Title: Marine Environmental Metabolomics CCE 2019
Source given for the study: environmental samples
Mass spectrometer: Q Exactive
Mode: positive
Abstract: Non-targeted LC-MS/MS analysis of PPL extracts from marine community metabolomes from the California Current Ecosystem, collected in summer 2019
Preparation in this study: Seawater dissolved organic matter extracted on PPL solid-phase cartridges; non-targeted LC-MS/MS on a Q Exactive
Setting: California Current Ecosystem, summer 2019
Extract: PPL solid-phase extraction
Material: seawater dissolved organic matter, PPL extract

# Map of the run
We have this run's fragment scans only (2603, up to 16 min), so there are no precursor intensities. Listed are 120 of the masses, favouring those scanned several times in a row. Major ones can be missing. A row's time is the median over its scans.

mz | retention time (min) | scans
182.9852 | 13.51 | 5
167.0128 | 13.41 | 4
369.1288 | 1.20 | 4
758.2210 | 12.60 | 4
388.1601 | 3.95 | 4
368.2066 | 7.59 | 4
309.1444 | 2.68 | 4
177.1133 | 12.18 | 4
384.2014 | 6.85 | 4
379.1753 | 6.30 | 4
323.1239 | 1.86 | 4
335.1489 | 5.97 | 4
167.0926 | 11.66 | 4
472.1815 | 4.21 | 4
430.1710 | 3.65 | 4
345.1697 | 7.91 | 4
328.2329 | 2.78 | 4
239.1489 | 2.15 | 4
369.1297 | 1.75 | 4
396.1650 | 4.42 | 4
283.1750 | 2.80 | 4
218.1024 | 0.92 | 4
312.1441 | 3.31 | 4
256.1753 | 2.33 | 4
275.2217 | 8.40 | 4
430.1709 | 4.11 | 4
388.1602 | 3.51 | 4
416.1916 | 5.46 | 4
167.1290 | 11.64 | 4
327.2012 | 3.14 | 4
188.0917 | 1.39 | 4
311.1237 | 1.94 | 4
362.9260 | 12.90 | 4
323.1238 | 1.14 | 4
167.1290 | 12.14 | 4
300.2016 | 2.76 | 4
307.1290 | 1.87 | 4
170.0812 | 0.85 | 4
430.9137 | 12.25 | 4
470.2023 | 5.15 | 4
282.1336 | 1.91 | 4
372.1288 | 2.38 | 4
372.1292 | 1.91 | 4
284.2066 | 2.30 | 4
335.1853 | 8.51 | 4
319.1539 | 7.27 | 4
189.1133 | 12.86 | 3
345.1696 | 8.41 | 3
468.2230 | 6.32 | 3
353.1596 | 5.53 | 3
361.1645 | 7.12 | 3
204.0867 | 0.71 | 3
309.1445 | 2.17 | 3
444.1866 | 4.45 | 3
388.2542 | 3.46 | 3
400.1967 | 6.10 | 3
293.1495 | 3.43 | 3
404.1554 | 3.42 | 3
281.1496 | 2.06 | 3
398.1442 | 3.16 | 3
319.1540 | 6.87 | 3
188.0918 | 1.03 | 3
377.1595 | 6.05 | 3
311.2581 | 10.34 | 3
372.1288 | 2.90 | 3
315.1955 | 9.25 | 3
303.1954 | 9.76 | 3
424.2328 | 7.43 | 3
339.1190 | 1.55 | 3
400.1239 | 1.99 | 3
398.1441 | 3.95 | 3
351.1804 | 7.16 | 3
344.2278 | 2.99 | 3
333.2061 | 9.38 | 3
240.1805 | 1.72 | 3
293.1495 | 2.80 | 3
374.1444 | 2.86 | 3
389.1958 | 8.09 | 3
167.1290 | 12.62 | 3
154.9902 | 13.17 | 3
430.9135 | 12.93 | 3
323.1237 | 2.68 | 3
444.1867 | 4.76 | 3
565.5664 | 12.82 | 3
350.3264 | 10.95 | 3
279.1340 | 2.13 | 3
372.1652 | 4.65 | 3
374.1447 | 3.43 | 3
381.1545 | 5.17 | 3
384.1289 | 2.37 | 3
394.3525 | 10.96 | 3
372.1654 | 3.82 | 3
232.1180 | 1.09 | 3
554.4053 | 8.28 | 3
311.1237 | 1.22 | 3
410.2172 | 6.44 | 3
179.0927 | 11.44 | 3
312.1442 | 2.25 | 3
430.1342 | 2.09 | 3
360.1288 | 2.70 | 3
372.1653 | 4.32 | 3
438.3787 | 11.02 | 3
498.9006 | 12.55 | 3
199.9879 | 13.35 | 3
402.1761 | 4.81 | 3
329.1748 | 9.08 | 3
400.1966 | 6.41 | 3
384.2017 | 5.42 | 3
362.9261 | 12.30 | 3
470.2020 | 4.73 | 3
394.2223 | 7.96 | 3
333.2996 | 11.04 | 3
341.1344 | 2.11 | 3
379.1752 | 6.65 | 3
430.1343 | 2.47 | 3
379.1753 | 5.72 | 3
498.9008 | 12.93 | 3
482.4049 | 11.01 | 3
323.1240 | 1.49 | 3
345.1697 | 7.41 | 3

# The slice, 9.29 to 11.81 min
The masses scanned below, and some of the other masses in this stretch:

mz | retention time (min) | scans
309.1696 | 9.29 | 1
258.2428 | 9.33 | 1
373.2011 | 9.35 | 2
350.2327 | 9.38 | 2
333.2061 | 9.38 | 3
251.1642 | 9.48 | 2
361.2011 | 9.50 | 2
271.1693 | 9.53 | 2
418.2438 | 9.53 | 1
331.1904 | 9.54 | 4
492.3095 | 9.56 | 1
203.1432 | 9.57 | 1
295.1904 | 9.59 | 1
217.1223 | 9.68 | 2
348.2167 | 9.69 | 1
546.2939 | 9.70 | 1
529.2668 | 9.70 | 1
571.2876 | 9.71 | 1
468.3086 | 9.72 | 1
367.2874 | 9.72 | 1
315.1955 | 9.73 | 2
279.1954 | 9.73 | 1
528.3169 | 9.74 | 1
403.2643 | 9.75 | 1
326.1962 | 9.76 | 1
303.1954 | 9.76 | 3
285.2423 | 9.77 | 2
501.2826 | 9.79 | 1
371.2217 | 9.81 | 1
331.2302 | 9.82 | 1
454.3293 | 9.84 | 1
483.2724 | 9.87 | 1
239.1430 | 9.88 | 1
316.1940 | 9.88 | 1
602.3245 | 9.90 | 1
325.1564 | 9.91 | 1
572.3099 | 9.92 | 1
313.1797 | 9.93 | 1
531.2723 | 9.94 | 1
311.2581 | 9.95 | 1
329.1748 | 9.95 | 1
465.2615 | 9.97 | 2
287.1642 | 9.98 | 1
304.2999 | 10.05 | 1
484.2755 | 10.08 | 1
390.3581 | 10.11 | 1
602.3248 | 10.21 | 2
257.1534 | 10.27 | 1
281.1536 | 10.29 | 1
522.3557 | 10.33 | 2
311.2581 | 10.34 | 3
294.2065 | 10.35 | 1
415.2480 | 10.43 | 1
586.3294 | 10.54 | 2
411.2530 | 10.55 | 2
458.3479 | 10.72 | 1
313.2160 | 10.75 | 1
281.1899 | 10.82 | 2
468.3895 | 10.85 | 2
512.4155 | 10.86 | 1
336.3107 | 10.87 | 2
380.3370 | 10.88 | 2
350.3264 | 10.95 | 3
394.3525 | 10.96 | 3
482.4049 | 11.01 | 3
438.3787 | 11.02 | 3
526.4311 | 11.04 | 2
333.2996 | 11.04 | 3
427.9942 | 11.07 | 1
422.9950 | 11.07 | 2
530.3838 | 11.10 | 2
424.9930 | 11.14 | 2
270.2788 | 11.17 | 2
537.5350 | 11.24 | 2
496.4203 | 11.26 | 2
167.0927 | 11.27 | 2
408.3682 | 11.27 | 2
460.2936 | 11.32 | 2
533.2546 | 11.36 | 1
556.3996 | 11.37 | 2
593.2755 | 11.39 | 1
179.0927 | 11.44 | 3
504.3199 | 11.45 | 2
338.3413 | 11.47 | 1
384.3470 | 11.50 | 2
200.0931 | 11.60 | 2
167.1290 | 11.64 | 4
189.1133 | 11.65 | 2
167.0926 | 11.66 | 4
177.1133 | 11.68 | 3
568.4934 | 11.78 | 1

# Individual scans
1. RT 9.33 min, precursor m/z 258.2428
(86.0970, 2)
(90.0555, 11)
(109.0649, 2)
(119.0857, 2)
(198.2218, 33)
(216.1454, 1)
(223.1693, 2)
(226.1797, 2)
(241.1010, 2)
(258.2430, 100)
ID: C15H32NO2+; most likely C15H31NO2 as [M+H]+. No structure assigned. Estimated probability 0.90.
Candidates for C15H31NO2 [M+H]+, with the chance of each: 3-(dodecylamino)propanoic acid, CCCCCCCCCCCCNCCC(=O)O: 0.51; none of these: 0.49
Annotated peaks: m/z 258.2430 precursor; m/z 198.2218 C13H28N+; m/z 119.0857 C9H11+; m/z 109.0649 C7H9O+; m/z 90.0555 C3H8NO2+; m/z 86.0970 C5H12N+

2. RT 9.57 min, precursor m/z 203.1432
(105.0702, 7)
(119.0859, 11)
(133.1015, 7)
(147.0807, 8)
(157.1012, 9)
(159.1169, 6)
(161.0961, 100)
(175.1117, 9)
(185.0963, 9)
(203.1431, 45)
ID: Composition C14H19O+; not identified further. This scan alone may not settle the call. Estimated probability 0.98.
Annotated peaks: m/z 203.1431 precursor; m/z 175.1117 C12H15O+; m/z 161.0961 C11H13O+; m/z 159.1169 C12H15+; m/z 147.0807 C10H11O+; m/z 119.0859 C9H11+; m/z 105.0702 C8H9+

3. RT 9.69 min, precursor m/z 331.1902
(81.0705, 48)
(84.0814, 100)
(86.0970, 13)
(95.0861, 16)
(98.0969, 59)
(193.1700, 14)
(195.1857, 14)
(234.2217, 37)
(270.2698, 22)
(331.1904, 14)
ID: Fragments with one fitting formula: 98.0969 C6H12N+, 95.0861 C7H11+, 86.0970 C5H12N+, 84.0814 C5H10N+, 81.0705 C6H9+. Possible markers: 84.0814 (lysine or pipecolate immonium).

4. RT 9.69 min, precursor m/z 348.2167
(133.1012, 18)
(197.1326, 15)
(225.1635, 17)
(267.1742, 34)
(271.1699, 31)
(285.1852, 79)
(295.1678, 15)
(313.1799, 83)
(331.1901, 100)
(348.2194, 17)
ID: C20H30NO4+; most likely C20H26O4 as [M+NH4]+. No structure assigned. Estimated probability 0.97.
Annotated peaks: m/z 348.2194 precursor; m/z 313.1799 C20H25O3+; m/z 285.1852 C19H25O2+; m/z 271.1699 C18H23O2+; m/z 197.1326 C15H17+

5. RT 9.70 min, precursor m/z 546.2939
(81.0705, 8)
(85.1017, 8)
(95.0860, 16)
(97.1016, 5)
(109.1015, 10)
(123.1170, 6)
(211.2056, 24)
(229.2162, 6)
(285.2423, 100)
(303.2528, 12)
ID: Composition C23H48NO11S+; not identified further.

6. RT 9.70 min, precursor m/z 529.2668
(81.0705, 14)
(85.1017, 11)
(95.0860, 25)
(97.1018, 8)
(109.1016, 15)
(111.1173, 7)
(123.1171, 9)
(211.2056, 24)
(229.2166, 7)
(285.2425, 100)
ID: Likely the lipid SQMG 14:0 (C23H44O11S, [M+H]+). Estimated probability 0.82.
Annotated peaks: m/z 285.2425 C17H33O3+; m/z 229.2166 C14H29O2+; m/z 211.2056 C14H27O+; m/z 123.1171 C9H15+; m/z 111.1173 C8H15+; m/z 109.1016 C8H13+; m/z 97.1018 C7H13+; m/z 95.0860 C7H11+; m/z 85.1017 C6H13+; m/z 81.0705 C6H9+

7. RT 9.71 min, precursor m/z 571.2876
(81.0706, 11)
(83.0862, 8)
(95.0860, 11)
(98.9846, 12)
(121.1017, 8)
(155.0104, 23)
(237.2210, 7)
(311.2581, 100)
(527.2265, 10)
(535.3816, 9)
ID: Tentatively the lipid LPI 16:1 (C25H47O12P, [M+H]+). Estimated probability 0.60.
Annotated peaks: m/z 527.2265 C22H40O12P+; m/z 311.2581 C19H35O3+; m/z 155.0104 C3H8O5P+; m/z 121.1017 C9H13+; m/z 98.9846 H4O4P+; m/z 95.0860 C7H11+; m/z 83.0862 C6H11+; m/z 81.0706 C6H9+

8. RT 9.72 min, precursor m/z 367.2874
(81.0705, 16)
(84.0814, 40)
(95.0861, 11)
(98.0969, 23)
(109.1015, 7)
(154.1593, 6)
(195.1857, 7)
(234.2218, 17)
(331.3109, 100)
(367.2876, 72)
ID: Precursor loses HCl to 331.3109. Fragments with one fitting formula: 154.1593 C10H20N+, 109.1015 C8H13+, 98.0969 C6H12N+, 95.0861 C7H11+, 84.0814 C5H10N+, 81.0705 C6H9+. Possible markers: 84.0814 (lysine or pipecolate immonium).

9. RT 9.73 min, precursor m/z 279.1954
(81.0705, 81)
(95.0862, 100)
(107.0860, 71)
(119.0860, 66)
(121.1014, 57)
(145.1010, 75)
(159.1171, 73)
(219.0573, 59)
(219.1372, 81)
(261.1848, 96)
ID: Composition C17H27O3+; not identified further. This scan alone may not settle the call. Estimated probability 0.98.
Annotated peaks: m/z 159.1171 C12H15+; m/z 121.1014 C9H13+; m/z 119.0860 C9H11+; m/z 107.0860 C8H11+; m/z 95.0862 C7H11+; m/z 81.0705 C6H9+

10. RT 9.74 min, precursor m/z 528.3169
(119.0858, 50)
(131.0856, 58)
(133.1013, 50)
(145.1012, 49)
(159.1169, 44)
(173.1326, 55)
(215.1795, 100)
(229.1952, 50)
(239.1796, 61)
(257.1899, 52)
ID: Ion formula probably C27H46NO9+. Estimated probability 0.60.
Annotated peaks: m/z 239.1796 C18H23+; m/z 229.1952 C17H25+; m/z 215.1795 C16H23+; m/z 173.1326 C13H17+; m/z 159.1169 C12H15+; m/z 131.0856 C10H11+; m/z 119.0858 C9H11+

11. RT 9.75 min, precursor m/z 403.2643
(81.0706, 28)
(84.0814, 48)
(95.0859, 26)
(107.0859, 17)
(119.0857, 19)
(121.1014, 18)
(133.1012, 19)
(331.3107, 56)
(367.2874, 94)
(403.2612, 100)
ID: Fragments with one fitting formula: 121.1014 C9H13+, 119.0857 C9H11+, 107.0859 C8H11+, 95.0859 C7H11+, 84.0814 C5H10N+, 81.0706 C6H9+. Possible markers: 84.0814 (lysine or pipecolate immonium).

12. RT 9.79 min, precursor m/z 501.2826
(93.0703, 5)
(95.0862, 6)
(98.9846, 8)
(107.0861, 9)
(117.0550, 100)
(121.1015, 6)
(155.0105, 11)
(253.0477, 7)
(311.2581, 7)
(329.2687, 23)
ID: Tentatively the lipid LPG 16:0;O (C22H45O10P, [M+H]+). Estimated probability 0.70.
Annotated peaks: m/z 329.2687 C19H37O4+; m/z 311.2581 C19H35O3+; m/z 253.0477 C8H14O7P+; m/z 155.0105 C3H8O5P+; m/z 121.1015 C9H13+; m/z 117.0550 C5H9O3+; m/z 107.0861 C8H11+; m/z 98.9846 H4O4P+; m/z 95.0862 C7H11+; m/z 93.0703 C7H9+

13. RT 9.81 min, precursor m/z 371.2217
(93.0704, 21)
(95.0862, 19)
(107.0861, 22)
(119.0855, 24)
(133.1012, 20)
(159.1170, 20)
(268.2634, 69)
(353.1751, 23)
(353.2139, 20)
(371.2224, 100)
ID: Composition C23H31O4+; not identified further. Estimated probability 1.00.
Annotated peaks: m/z 371.2224 precursor; m/z 159.1170 C12H15+; m/z 119.0855 C9H11+; m/z 107.0861 C8H11+; m/z 95.0862 C7H11+; m/z 93.0704 C7H9+

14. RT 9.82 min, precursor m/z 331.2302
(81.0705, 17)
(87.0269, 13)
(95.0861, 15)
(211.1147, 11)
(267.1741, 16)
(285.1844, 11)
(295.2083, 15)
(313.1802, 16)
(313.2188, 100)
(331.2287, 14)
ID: Ion formula probably C18H35O3S+. This scan alone may not settle the call.

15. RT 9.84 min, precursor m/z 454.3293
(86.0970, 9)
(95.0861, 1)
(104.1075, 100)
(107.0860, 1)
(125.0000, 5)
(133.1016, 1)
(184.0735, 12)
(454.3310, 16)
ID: Likely the lipid LPC O-14:0 (C22H48NO6P, [M+H]+). Estimated probability 0.80.
Annotated peaks: m/z 454.3310 precursor; m/z 184.0735 C5H15NO4P+; m/z 125.0000 C2H6O4P+; m/z 104.1075 C5H14NO+; m/z 86.0970 C5H12N+

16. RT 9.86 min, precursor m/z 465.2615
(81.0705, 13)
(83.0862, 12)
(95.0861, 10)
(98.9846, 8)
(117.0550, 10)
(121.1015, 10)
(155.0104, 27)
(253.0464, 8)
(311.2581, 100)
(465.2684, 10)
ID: Ion formula probably C22H42O8P+. Estimated probability 0.81.
Annotated peaks: m/z 465.2684 precursor; m/z 311.2581 C19H35O3+; m/z 155.0104 C3H8O5P+; m/z 121.1015 C9H13+; m/z 117.0550 C5H9O3+; m/z 98.9846 H4O4P+; m/z 95.0861 C7H11+; m/z 83.0862 C6H11+; m/z 81.0705 C6H9+

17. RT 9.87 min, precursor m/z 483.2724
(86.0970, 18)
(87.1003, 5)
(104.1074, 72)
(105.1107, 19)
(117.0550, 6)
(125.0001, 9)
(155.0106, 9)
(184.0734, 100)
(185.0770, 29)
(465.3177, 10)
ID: Fragments with one fitting formula: 117.0550 C5H9O3+, 104.1074 C5H14NO+, 86.0970 C5H12N+. Possible markers: 104.1074 (choline).

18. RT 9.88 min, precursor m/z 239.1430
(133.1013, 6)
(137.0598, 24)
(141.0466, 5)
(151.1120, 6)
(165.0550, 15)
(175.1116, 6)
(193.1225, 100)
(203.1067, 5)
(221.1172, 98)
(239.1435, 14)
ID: Ion formula probably C17H19O+. This scan alone may not settle the call. Some main peaks are unassigned, so the spectrum may be mixed.

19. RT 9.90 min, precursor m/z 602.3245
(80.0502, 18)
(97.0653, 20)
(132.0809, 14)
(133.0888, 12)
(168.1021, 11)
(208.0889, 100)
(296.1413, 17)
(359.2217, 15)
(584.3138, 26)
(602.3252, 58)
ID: Candidate ion formulas, none certain: C33H49NO7P+, score 0.82; C35H44N3O6+, score 0.08. Top candidate: [M+H]+ of C33H48NO7P. If C33H49NO7P+: assigned ions: 584.3138 C33H47NO6P+, 296.1413 C15H23NO3P+, 168.1021 C9H14NO2+, 132.0809 C9H10N+, 97.0653 C6H9O+, 80.0502 C5H6N+.

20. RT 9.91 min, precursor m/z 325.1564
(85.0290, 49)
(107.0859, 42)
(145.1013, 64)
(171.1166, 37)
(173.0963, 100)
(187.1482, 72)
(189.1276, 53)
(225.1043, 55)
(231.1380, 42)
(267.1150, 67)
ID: Fragments with one fitting formula: 107.0859 C8H11+, 85.0290 C4H5O2+. Candidate ion formulas, none certain: C18H26ClO3+, score 0.16.

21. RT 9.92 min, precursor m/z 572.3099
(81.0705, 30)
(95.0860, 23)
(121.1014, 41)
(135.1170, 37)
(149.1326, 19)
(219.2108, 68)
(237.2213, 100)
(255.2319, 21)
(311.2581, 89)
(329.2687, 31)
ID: Likely the lipid SQMG 16:1 (C25H46O11S, [M+NH4]+). Estimated probability 0.79.
Annotated peaks: m/z 329.2687 C19H37O4+; m/z 311.2581 C19H35O3+; m/z 255.2319 C16H31O2+; m/z 237.2213 C16H29O+; m/z 219.2108 C16H27+; m/z 149.1326 C11H17+; m/z 135.1170 C10H15+; m/z 121.1014 C9H13+; m/z 95.0860 C7H11+; m/z 81.0705 C6H9+

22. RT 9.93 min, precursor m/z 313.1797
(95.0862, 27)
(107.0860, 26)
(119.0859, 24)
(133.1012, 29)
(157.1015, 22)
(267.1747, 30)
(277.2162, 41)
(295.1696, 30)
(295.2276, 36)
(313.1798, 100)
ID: Composition C20H25O3+; not identified further. Estimated probability 1.00.
Annotated peaks: m/z 313.1798 precursor; m/z 295.1696 C20H23O2+; m/z 267.1747 C19H23O+; m/z 119.0859 C9H11+; m/z 107.0860 C8H11+; m/z 95.0862 C7H11+

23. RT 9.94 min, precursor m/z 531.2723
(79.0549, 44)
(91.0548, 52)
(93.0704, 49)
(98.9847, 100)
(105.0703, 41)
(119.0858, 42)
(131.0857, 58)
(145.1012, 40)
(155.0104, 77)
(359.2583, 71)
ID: Tentatively the lipid LPG 20:5 (C26H43O9P, [M+H]+). Estimated probability 0.59.
Annotated peaks: m/z 359.2583 C23H35O3+; m/z 155.0104 C3H8O5P+; m/z 131.0857 C10H11+; m/z 119.0858 C9H11+; m/z 105.0703 C8H9+; m/z 98.9847 H4O4P+; m/z 93.0704 C7H9+; m/z 91.0548 C7H7+; m/z 79.0549 C6H7+

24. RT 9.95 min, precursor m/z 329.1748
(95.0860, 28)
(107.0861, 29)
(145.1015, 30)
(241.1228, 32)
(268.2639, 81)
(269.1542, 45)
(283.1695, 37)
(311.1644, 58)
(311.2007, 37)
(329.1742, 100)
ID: Composition C20H25O4+; not identified further. Estimated probability 1.00.
Annotated peaks: m/z 329.1742 precursor; m/z 311.1644 C20H23O3+; m/z 283.1695 C19H23O2+; m/z 269.1542 C18H21O2+; m/z 241.1228 C16H17O2+; m/z 107.0861 C8H11+; m/z 95.0860 C7H11+

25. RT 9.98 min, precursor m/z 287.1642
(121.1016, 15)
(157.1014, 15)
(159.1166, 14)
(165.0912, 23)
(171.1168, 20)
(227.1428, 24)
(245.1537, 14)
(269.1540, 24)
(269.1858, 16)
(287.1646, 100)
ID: Composition C18H23O3+; not identified further. Estimated probability 1.00.
Annotated peaks: m/z 287.1646 precursor; m/z 269.1540 C18H21O2+; m/z 245.1537 C16H21O2+; m/z 171.1168 C13H15+; m/z 165.0912 C10H13O2+; m/z 159.1166 C12H15+; m/z 121.1016 C9H13+

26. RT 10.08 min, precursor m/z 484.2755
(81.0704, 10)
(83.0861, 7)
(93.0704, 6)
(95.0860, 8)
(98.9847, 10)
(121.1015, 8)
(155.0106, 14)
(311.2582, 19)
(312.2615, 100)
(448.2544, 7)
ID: Fragments with one fitting formula: 121.1015 C9H13+, 95.0860 C7H11+, 93.0704 C7H9+, 83.0861 C6H11+, 81.0704 C6H9+.

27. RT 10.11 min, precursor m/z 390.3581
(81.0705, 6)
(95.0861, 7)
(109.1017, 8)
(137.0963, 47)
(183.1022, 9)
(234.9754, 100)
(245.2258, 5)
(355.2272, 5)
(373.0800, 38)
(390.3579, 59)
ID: Fragments with one fitting formula: 137.0963 C9H13O+, 109.1017 C8H13+, 95.0861 C7H11+, 81.0705 C6H9+.

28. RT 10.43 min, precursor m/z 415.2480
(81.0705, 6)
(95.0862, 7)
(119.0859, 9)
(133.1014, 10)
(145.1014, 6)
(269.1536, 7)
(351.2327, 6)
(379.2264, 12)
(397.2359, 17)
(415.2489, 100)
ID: Composition C25H35O5+; not identified further. Estimated probability 1.00.
Annotated peaks: m/z 415.2489 precursor; m/z 351.2327 C24H31O2+; m/z 269.1536 C18H21O2+; m/z 119.0859 C9H11+; m/z 95.0862 C7H11+; m/z 81.0705 C6H9+

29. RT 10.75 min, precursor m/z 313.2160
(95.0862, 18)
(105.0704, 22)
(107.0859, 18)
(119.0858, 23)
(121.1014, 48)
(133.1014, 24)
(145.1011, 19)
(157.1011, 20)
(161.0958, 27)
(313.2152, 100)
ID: Fragments with one fitting formula: 121.1014 C9H13+, 119.0858 C9H11+, 107.0859 C8H11+, 105.0704 C8H9+, 95.0862 C7H11+.

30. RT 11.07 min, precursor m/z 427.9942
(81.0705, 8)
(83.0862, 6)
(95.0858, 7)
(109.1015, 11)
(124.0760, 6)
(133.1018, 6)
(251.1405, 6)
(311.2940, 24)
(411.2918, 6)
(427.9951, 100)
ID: Fragments with one fitting formula: 124.0760 C7H10NO+, 109.1015 C8H13+, 95.0858 C7H11+, 83.0862 C6H11+, 81.0705 C6H9+.

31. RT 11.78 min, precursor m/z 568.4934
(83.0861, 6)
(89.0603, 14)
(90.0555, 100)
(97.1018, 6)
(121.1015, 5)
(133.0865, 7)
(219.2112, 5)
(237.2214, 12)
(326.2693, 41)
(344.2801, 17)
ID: C34H66NO5+; most likely C34H65NO5 as [M+H]+. No structure assigned. Estimated probability 0.99. Likely class: Carboxylic acids and derivatives.
Candidates for C34H65NO5 [M+H]+, with the chance of each: COC(=O)CNC(=O)CC(CCCCCCCCCCC(C)C)OC(=O)CCCCCCCCCCCC(C)C (in silico): 0.08; CCCCCCCCCCCCCC(CC(=O)NCC(=O)OC)OC(=O)CCCCCCCCCCCC(C)C (in silico): 0.07; none of these: 0.85
Annotated peaks: m/z 344.2801 C19H38NO4+; m/z 326.2693 C19H36NO3+; m/z 237.2214 C16H29O+; m/z 219.2112 C16H27+; m/z 121.1015 C9H13+; m/z 97.1018 C7H13+; m/z 90.0555 C3H8NO2+; m/z 83.0861 C6H11+

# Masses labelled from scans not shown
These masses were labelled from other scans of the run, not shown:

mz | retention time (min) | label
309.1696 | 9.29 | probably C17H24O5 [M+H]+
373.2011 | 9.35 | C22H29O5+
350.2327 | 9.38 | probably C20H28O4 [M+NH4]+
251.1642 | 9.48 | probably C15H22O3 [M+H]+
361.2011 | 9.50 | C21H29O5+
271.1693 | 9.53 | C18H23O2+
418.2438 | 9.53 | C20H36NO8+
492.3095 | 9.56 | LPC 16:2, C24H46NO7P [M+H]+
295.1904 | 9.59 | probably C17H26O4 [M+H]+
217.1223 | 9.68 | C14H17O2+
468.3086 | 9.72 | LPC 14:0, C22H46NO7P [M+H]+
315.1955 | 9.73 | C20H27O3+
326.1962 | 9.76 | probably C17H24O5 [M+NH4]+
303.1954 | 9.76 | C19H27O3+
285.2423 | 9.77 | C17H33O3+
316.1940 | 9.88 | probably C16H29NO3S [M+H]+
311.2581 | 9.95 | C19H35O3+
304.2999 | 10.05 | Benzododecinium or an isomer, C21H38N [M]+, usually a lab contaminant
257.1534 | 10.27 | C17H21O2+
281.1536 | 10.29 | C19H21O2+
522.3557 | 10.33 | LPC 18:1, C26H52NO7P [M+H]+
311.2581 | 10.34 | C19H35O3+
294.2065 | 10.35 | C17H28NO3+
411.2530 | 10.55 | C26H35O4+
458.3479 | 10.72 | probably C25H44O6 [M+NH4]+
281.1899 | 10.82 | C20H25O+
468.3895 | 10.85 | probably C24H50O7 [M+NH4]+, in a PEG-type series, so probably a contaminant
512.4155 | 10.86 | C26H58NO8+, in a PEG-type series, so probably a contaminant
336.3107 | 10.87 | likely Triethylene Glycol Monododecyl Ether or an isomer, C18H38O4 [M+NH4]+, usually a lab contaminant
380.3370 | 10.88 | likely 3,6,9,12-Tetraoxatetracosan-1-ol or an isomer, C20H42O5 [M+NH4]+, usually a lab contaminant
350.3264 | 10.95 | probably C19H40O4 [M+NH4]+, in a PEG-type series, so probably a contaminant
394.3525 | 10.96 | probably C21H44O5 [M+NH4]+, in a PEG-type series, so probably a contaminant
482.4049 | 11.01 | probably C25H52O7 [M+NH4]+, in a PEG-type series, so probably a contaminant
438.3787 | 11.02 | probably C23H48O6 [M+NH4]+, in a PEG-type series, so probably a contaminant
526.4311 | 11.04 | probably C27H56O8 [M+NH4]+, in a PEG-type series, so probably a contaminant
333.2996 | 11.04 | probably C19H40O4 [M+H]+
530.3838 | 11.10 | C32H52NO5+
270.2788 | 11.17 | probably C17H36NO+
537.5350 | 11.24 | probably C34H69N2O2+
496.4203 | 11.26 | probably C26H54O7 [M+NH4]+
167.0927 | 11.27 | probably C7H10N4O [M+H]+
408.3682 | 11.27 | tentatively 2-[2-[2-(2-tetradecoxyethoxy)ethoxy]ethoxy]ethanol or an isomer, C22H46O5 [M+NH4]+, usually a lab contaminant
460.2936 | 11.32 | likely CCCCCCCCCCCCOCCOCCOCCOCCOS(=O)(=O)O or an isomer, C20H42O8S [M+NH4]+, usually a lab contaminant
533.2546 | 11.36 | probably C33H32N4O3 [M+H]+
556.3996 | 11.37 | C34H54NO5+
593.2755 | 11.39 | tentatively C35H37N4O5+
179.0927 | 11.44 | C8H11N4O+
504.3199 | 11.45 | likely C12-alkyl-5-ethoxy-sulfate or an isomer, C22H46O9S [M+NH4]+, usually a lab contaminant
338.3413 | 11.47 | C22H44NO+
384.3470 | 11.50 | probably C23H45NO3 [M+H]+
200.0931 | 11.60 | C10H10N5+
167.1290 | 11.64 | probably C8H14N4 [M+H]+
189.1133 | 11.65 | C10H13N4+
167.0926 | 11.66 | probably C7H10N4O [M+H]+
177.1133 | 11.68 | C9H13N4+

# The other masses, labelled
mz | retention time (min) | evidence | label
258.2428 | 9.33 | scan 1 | probably C15H31NO2 [M+H]+
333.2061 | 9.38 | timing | probably [M+H]+ of the molecule that gives 350.2327 (C20H28O4)
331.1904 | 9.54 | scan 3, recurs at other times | unassigned (perhaps background, or a peak's tail)
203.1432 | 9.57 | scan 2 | probably C14H19O+
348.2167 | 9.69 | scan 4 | probably C20H26O4 [M+NH4]+
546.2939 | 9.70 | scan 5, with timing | probably [M+NH4]+ of the molecule that gives 529.2668 (likely SQMG 14:0)
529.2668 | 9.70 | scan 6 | likely SQMG 14:0, C23H44O11S [M+H]+
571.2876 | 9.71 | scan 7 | tentatively LPI 16:1, C25H47O12P [M+H]+
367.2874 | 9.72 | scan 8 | unassigned
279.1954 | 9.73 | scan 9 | probably C17H27O3+
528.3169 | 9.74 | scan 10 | tentatively C27H46NO9+
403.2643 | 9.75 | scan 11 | unassigned
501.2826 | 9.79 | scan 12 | tentatively LPG 16:0;O, C22H45O10P [M+H]+
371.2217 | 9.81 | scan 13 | C23H31O4+
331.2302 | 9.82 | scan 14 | tentatively C18H35O3S+
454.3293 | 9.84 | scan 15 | likely LPC O-14:0, C22H48NO6P [M+H]+
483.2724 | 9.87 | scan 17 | unassigned
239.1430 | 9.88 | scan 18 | tentatively C17H19O+ (the spectrum may be mixed)
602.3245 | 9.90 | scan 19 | unassigned
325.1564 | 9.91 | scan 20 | unassigned
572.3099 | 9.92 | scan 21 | likely SQMG 16:1, C25H46O11S [M+NH4]+
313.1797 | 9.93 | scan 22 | C20H25O3+
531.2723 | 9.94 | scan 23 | tentatively LPG 20:5, C26H43O9P [M+H]+
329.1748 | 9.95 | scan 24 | C20H25O4+
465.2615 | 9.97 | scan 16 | tentatively C22H42O8P+
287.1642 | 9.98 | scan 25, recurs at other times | C18H23O3+ (perhaps background, or a peak's tail)
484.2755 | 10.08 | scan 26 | unassigned
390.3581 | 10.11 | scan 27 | unassigned
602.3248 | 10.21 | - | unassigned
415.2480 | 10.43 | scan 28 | C25H35O5+
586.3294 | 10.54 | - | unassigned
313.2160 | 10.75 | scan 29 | unassigned
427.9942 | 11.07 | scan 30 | unassigned
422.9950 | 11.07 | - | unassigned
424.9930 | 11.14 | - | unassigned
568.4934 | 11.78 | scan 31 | probably C34H65NO5 [M+H]+

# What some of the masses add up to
- At 9.38 min, 2 masses probably come from one molecule, C20H28O4: 350.2327 [M+NH4]+ and 333.2061 [M+H]+.
- At 9.70 min, 2 masses probably come from one molecule, likely SQMG 14:0 (C23H44O11S): 529.2668 [M+H]+ and 546.2939 [M+NH4]+.